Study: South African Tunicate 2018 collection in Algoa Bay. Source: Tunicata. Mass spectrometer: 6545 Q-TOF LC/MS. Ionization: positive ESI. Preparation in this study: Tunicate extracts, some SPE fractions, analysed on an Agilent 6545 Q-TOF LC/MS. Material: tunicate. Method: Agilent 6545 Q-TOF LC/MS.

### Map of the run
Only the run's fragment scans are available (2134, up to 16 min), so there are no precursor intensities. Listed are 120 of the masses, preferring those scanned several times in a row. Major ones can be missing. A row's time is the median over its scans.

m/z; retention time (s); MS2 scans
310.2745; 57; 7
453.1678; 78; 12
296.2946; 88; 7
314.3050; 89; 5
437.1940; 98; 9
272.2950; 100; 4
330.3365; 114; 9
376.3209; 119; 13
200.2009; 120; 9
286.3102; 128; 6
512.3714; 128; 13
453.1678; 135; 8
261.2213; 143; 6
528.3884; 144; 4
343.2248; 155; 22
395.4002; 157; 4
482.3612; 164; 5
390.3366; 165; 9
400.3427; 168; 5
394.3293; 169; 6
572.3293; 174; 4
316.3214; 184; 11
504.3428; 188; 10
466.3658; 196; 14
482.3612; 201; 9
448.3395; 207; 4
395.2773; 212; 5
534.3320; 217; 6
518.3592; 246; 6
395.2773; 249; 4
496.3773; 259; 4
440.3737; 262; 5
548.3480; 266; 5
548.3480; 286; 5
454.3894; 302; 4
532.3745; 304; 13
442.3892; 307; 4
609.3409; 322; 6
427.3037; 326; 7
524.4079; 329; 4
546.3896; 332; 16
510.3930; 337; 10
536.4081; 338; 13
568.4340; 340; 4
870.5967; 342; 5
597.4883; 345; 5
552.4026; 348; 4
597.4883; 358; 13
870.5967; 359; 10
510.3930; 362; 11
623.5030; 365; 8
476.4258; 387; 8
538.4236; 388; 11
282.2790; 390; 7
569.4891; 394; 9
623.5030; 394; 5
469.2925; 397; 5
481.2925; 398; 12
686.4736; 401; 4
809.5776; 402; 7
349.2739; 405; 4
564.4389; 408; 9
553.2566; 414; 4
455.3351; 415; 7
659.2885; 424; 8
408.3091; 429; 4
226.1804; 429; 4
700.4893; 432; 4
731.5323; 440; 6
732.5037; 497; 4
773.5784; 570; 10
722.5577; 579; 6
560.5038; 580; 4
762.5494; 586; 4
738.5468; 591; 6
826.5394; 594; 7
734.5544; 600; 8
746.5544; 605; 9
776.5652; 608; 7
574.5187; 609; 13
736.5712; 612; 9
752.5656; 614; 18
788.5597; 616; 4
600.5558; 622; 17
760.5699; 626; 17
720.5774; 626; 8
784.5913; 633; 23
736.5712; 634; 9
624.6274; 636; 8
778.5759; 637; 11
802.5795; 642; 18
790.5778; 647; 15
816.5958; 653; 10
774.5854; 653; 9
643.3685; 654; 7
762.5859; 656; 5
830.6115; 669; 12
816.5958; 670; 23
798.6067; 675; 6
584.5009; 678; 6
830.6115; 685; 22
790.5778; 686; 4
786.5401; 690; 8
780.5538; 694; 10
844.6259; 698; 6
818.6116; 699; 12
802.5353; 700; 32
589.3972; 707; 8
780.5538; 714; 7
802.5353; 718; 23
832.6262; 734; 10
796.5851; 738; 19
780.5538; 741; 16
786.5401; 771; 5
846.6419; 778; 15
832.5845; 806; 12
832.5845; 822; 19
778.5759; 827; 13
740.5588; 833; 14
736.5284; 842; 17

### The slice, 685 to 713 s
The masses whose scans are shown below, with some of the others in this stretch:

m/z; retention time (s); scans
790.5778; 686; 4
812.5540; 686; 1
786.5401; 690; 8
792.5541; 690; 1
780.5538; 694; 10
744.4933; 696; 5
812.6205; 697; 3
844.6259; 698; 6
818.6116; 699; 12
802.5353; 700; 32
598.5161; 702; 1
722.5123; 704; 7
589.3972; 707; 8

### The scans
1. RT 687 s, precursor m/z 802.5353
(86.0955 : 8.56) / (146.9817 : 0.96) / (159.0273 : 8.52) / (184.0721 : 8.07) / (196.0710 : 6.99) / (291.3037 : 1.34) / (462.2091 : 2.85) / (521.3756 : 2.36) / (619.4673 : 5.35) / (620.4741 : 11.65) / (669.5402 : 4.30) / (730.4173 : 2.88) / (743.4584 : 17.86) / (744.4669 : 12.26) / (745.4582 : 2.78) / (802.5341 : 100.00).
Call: C44H78NNaO8P+; most likely C44H78NO8P as [M+Na]+. No structure assigned. Likely class: Glycerophospholipids.
Assigned peaks:
86.0955 C5H12N+
146.9817 C2H5NaO4P+
620.4741 C35H68NNaO4P+
743.4584 C41H69NaO8P+
744.4669 C41H70NaO8P+•
802.5341 C44H78NNaO8P+ (precursor)

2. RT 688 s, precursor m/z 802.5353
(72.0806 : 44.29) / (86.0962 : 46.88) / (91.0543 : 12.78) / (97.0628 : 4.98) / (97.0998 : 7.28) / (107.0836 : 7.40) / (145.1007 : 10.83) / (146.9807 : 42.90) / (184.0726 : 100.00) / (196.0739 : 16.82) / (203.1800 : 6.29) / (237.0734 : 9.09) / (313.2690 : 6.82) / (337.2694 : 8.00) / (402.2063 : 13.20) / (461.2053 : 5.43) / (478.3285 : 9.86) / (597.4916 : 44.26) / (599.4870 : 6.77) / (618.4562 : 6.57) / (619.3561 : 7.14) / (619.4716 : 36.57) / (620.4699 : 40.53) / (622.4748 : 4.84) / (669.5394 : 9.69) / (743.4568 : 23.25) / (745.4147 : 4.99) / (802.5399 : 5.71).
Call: Ion formula probably C44H78NNaO8P+. Likely class: Glycerophospholipids.
Assigned peaks:
72.0806 C4H10N+
86.0962 C5H12N+
91.0543 C7H7+
97.0628 C4H10NaO+
145.1007 C11H13+
203.1800 C15H23+
237.0734 C10H14NaO5+
337.2694 C19H38NaO3+
402.2063 C26H28NO3+
461.2053 C23H35NaO6P+
802.5399 C44H78NNaO8P+ (precursor)

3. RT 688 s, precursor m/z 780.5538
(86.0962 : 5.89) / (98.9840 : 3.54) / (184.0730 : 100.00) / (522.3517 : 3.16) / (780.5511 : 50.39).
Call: Lipid: PC 36:5 (C44H78NO8P, [M+H]+).
Assigned peaks:
86.0962 C5H12N+
780.5511 C44H79NO8P+ (precursor)

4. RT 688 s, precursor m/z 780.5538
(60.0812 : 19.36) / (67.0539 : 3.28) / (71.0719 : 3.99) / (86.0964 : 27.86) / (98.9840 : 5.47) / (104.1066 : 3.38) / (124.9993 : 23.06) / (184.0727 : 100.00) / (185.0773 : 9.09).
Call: PC 36:5, C44H78NO8P, [M+H]+; phosphatidylcholine by its class-specific fragments.
Assigned peaks:
60.0812 C3H10N+
86.0964 C5H12N+
98.9840 H4O4P+
124.9993 C2H6O4P+

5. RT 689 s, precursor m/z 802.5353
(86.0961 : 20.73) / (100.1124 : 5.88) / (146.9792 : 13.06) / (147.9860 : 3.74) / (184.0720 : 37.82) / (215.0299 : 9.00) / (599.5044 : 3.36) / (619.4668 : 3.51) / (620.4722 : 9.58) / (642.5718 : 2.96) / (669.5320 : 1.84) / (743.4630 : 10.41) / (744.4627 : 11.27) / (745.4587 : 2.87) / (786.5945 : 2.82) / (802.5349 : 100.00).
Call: Ion formula probably C44H78NNaO8P+. Likely class: Glycerophospholipids. This scan alone may not settle the call.
Assigned peaks:
86.0961 C5H12N+
100.1124 C6H14N+
599.5044 C39H67O4+
743.4630 C41H69NaO8P+
802.5349 C44H78NNaO8P+ (precursor)

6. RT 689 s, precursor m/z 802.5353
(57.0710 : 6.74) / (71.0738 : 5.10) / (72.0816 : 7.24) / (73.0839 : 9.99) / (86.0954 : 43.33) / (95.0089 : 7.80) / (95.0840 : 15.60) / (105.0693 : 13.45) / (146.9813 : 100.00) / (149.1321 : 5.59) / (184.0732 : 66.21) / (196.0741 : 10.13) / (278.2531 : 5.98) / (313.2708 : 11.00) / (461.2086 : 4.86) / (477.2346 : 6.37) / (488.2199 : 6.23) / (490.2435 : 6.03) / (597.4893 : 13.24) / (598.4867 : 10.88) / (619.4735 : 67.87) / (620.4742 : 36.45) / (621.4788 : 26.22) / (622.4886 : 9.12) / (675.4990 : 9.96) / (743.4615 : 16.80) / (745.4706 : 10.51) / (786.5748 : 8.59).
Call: C44H78NNaO8P+; most likely C44H78NO8P as [M+Na]+. No structure assigned. Likely class: Glycerophospholipids.
Assigned peaks:
72.0816 C4H10N+
86.0954 C5H12N+
105.0693 C8H9+
146.9813 C2H5NaO4P+
149.1321 C11H17+
461.2086 C23H35NaO6P+
597.4893 C39H65O4+
619.4735 C41H63O4+
620.4742 C35H68NNaO4P+
743.4615 C41H69NaO8P+

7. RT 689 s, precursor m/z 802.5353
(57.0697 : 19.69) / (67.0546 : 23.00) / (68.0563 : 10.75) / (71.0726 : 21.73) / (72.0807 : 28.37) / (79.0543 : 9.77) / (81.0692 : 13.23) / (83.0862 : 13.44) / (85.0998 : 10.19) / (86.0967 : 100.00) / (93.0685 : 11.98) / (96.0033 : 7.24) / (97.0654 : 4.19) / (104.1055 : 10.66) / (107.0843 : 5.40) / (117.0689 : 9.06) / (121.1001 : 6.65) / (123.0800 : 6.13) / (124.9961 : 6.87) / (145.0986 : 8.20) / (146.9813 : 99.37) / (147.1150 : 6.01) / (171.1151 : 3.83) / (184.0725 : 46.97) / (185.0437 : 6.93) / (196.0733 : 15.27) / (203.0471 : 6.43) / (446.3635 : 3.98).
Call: C44H78NNaO8P+; most likely C44H78NO8P as [M+Na]+. No structure assigned. Likely class: Glycerophospholipids.
Assigned peaks:
57.0697 C4H9+
67.0546 C5H7+
72.0807 C4H10N+
79.0543 C6H7+
81.0692 C6H9+
83.0862 C6H11+
86.0967 C5H12N+
97.0654 C6H9O+
117.0689 C9H9+
121.1001 C9H13+
123.0800 C8H11O+
146.9813 C2H5NaO4P+
185.0437 C8H9O5+

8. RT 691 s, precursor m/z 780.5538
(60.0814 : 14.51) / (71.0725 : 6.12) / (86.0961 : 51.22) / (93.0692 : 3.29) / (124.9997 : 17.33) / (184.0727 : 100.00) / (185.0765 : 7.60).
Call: phosphatidylcholine; PC 36:5; C44H78NO8P; [M+H]+.
Assigned peaks:
60.0814 C3H10N+
86.0961 C5H12N+
124.9997 C2H6O4P+

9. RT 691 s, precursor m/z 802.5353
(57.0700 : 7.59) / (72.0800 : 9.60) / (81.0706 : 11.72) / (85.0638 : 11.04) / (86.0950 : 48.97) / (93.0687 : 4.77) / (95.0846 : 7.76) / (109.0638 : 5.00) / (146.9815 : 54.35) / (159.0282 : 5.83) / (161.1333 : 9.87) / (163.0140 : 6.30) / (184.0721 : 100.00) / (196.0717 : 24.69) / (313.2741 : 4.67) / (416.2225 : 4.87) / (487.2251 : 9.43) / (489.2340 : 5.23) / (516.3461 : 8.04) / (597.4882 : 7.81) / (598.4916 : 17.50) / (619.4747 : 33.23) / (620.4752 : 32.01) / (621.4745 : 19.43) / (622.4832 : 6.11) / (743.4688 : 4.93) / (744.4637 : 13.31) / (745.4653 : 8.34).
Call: The ion is C44H78NNaO8P+. Likely class: Glycerophospholipids.
Assigned peaks:
57.0700 C4H9+
72.0800 C4H10N+
81.0706 C6H9+
85.0638 C5H9O+
95.0846 C7H11+
109.0638 C7H9O+
146.9815 C2H5NaO4P+
159.0282 C6H7O5+
161.1333 C12H17+
313.2741 C19H37O3+
416.2225 C27H30NO3+
516.3461 C27H51NO6P+
598.4916 C33H70NNaO4P+
619.4747 C41H63O4+
620.4752 C35H68NNaO4P+

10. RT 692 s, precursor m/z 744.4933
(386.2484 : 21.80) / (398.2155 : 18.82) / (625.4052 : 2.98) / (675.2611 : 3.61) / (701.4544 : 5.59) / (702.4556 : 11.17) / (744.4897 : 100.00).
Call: C41H72NNaO7P+; most likely C41H72NO7P as [M+Na]+. No structure assigned.
Assigned peaks:
386.2484 C27H32NO+
701.4544 C39H67NaO7P+
702.4556 C39H68NaO7P+•
744.4897 C41H72NNaO7P+ (precursor)

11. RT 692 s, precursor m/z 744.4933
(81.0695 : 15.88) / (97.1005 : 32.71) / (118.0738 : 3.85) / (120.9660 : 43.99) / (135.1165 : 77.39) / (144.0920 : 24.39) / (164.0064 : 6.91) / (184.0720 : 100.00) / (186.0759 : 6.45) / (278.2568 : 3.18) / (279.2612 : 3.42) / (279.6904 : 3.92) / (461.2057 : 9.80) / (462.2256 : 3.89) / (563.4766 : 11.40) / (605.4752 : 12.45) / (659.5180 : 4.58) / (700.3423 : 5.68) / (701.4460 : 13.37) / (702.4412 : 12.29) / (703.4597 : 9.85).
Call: Ion formula probably C41H72NNaO7P+. This scan alone may not settle the call.
Assigned peaks:
81.0695 C6H9+
97.1005 C7H13+
135.1165 C10H15+
461.2057 C23H35NaO6P+

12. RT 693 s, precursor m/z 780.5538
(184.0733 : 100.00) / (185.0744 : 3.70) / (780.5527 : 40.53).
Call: PC 36:5, C44H78NO8P, [M+H]+; phosphatidylcholine by its class-specific fragments.

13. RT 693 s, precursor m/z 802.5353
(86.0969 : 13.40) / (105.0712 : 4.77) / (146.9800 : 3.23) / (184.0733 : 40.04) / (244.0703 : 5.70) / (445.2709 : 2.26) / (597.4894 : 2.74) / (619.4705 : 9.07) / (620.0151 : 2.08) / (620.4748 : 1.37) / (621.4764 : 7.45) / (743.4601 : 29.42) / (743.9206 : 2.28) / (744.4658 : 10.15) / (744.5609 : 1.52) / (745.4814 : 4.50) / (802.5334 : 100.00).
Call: The ion is C44H78NNaO8P+. Likely class: Glycerophospholipids.
Assigned peaks:
86.0969 C5H12N+
244.0703 C8H16NNaO4P+
597.4894 C39H65O4+
743.4601 C41H69NaO8P+
802.5334 C44H78NNaO8P+ (precursor)

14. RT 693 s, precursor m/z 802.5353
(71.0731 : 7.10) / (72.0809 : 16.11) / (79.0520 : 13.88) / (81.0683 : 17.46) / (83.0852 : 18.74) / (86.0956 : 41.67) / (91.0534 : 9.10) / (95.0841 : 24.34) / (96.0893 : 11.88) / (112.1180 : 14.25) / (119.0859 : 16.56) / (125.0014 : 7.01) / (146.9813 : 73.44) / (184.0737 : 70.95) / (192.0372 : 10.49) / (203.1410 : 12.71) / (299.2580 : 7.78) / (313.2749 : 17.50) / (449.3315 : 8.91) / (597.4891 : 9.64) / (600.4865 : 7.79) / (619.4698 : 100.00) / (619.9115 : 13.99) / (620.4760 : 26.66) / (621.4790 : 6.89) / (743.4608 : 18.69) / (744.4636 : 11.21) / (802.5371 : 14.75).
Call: Probably PC 36:5, C44H78NO8P, as [M+Na]+.
Assigned peaks:
72.0809 C4H10N+
83.0852 C6H11+
86.0956 C5H12N+
91.0534 C7H7+
119.0859 C9H11+
146.9813 C2H5NaO4P+
203.1410 C12H20NaO+
299.2580 C18H35O3+
313.2749 C19H37O3+
597.4891 C39H65O4+
743.4608 C41H69NaO8P+
802.5371 C44H78NNaO8P+ (precursor)

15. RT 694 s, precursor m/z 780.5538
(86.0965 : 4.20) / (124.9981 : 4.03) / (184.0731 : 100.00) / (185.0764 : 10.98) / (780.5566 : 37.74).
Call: Lipid: PC 36:5 (C44H78NO8P, [M+H]+).
Assigned peaks:
86.0965 C5H12N+
780.5566 C44H79NO8P+ (precursor)

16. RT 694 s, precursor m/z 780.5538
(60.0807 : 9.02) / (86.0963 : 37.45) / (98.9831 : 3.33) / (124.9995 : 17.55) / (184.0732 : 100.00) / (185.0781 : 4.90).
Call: [M+H]+ of PC 36:5, C44H78NO8P (rule-based lipid annotation). Only the total of carbons and double bonds is known.
Assigned peaks:
60.0807 C3H10N+
86.0963 C5H12N+
124.9995 C2H6O4P+

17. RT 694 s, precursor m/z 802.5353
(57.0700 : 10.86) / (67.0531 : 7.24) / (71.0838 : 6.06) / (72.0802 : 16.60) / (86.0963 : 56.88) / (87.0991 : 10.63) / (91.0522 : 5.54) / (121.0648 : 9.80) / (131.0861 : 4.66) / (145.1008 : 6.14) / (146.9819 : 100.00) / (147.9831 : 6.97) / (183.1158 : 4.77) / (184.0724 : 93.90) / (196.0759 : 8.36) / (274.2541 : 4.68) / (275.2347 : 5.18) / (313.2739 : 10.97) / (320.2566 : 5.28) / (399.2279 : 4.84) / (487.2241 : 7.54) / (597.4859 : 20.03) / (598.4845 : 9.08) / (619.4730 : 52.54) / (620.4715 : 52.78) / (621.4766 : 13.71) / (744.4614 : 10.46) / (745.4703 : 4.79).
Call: The ion is C44H78NNaO8P+. Likely class: Glycerophospholipids.
Assigned peaks:
57.0700 C4H9+
72.0802 C4H10N+
86.0963 C5H12N+
121.0648 C8H9O+
131.0861 C10H11+
145.1008 C11H13+
146.9819 C2H5NaO4P+
183.1158 C14H15+
196.0759 C13H10NO+
274.2541 C19H32N+
275.2347 C17H32NaO+
313.2739 C19H37O3+
487.2241 C25H37NaO6P+
619.4730 C41H63O4+

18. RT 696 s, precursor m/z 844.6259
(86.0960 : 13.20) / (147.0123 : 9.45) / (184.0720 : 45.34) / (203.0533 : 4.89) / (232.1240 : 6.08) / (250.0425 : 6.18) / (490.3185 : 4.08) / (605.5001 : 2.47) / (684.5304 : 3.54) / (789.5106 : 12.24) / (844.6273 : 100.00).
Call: Level 3: PC O-42:8 | C50H86NO7P | [M+H]+.
Assigned peaks:
86.0960 C5H12N+
684.5304 C39H75NO6P+
844.6273 C50H87NO7P+ (precursor)

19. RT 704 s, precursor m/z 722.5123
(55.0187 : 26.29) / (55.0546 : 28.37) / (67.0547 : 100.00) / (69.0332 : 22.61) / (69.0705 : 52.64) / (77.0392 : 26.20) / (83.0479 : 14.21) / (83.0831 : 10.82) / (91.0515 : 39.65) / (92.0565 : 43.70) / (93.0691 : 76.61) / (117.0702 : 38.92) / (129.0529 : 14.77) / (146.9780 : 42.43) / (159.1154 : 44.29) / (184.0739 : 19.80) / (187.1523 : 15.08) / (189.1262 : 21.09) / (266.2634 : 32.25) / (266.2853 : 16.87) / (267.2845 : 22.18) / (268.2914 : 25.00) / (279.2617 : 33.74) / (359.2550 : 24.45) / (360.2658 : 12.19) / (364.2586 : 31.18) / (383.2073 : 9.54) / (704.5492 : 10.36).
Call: Ion formula probably C41H73NO7P+. Likely class: Glycerophospholipids.
Assigned peaks:
55.0187 C3H3O+
55.0546 C4H7+
67.0547 C5H7+
69.0332 C4H5O+
69.0705 C5H9+
77.0392 C6H5+
93.0691 C7H9+
117.0702 C9H9+
266.2853 C18H36N+
360.2658 C19H39NO3P+
364.2586 C22H36O4+•

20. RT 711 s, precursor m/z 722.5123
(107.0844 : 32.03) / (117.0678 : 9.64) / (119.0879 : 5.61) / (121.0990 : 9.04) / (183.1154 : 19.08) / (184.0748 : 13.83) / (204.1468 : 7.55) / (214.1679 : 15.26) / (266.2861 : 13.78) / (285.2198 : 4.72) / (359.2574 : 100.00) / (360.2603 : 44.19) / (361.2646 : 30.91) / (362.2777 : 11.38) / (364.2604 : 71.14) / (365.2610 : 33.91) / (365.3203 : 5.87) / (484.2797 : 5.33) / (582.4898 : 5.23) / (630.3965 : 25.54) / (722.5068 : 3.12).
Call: The ion is C41H73NO7P+. Likely class: Glycerophospholipids.
Assigned peaks:
285.2198 C20H29O+
359.2574 C23H35O3+
364.2604 C18H39NO4P+
365.3203 C27H41+
484.2797 C25H43NO6P+
582.4898 C38H64NO3+
722.5068 C41H73NO7P+ (precursor)

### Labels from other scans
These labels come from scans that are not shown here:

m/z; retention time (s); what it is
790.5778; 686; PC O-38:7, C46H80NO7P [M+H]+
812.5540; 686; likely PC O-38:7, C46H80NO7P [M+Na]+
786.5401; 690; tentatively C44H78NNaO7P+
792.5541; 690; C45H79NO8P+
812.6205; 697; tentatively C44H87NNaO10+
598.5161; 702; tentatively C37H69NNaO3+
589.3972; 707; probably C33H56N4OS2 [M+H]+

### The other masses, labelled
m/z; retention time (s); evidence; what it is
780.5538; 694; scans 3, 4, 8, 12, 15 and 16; PC 36:5, C44H78NO8P [M+H]+
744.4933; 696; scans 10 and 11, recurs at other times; probably C41H72NO7P [M+Na]+ (perhaps background, or a peak's tail)
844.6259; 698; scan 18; PC O-42:8, C50H86NO7P [M+H]+
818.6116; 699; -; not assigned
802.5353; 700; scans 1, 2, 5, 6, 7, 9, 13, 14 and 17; likely PC 36:5, C44H78NO8P [M+Na]+
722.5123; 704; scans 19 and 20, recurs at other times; tentatively C41H73NO7P+ (perhaps background, or a peak's tail)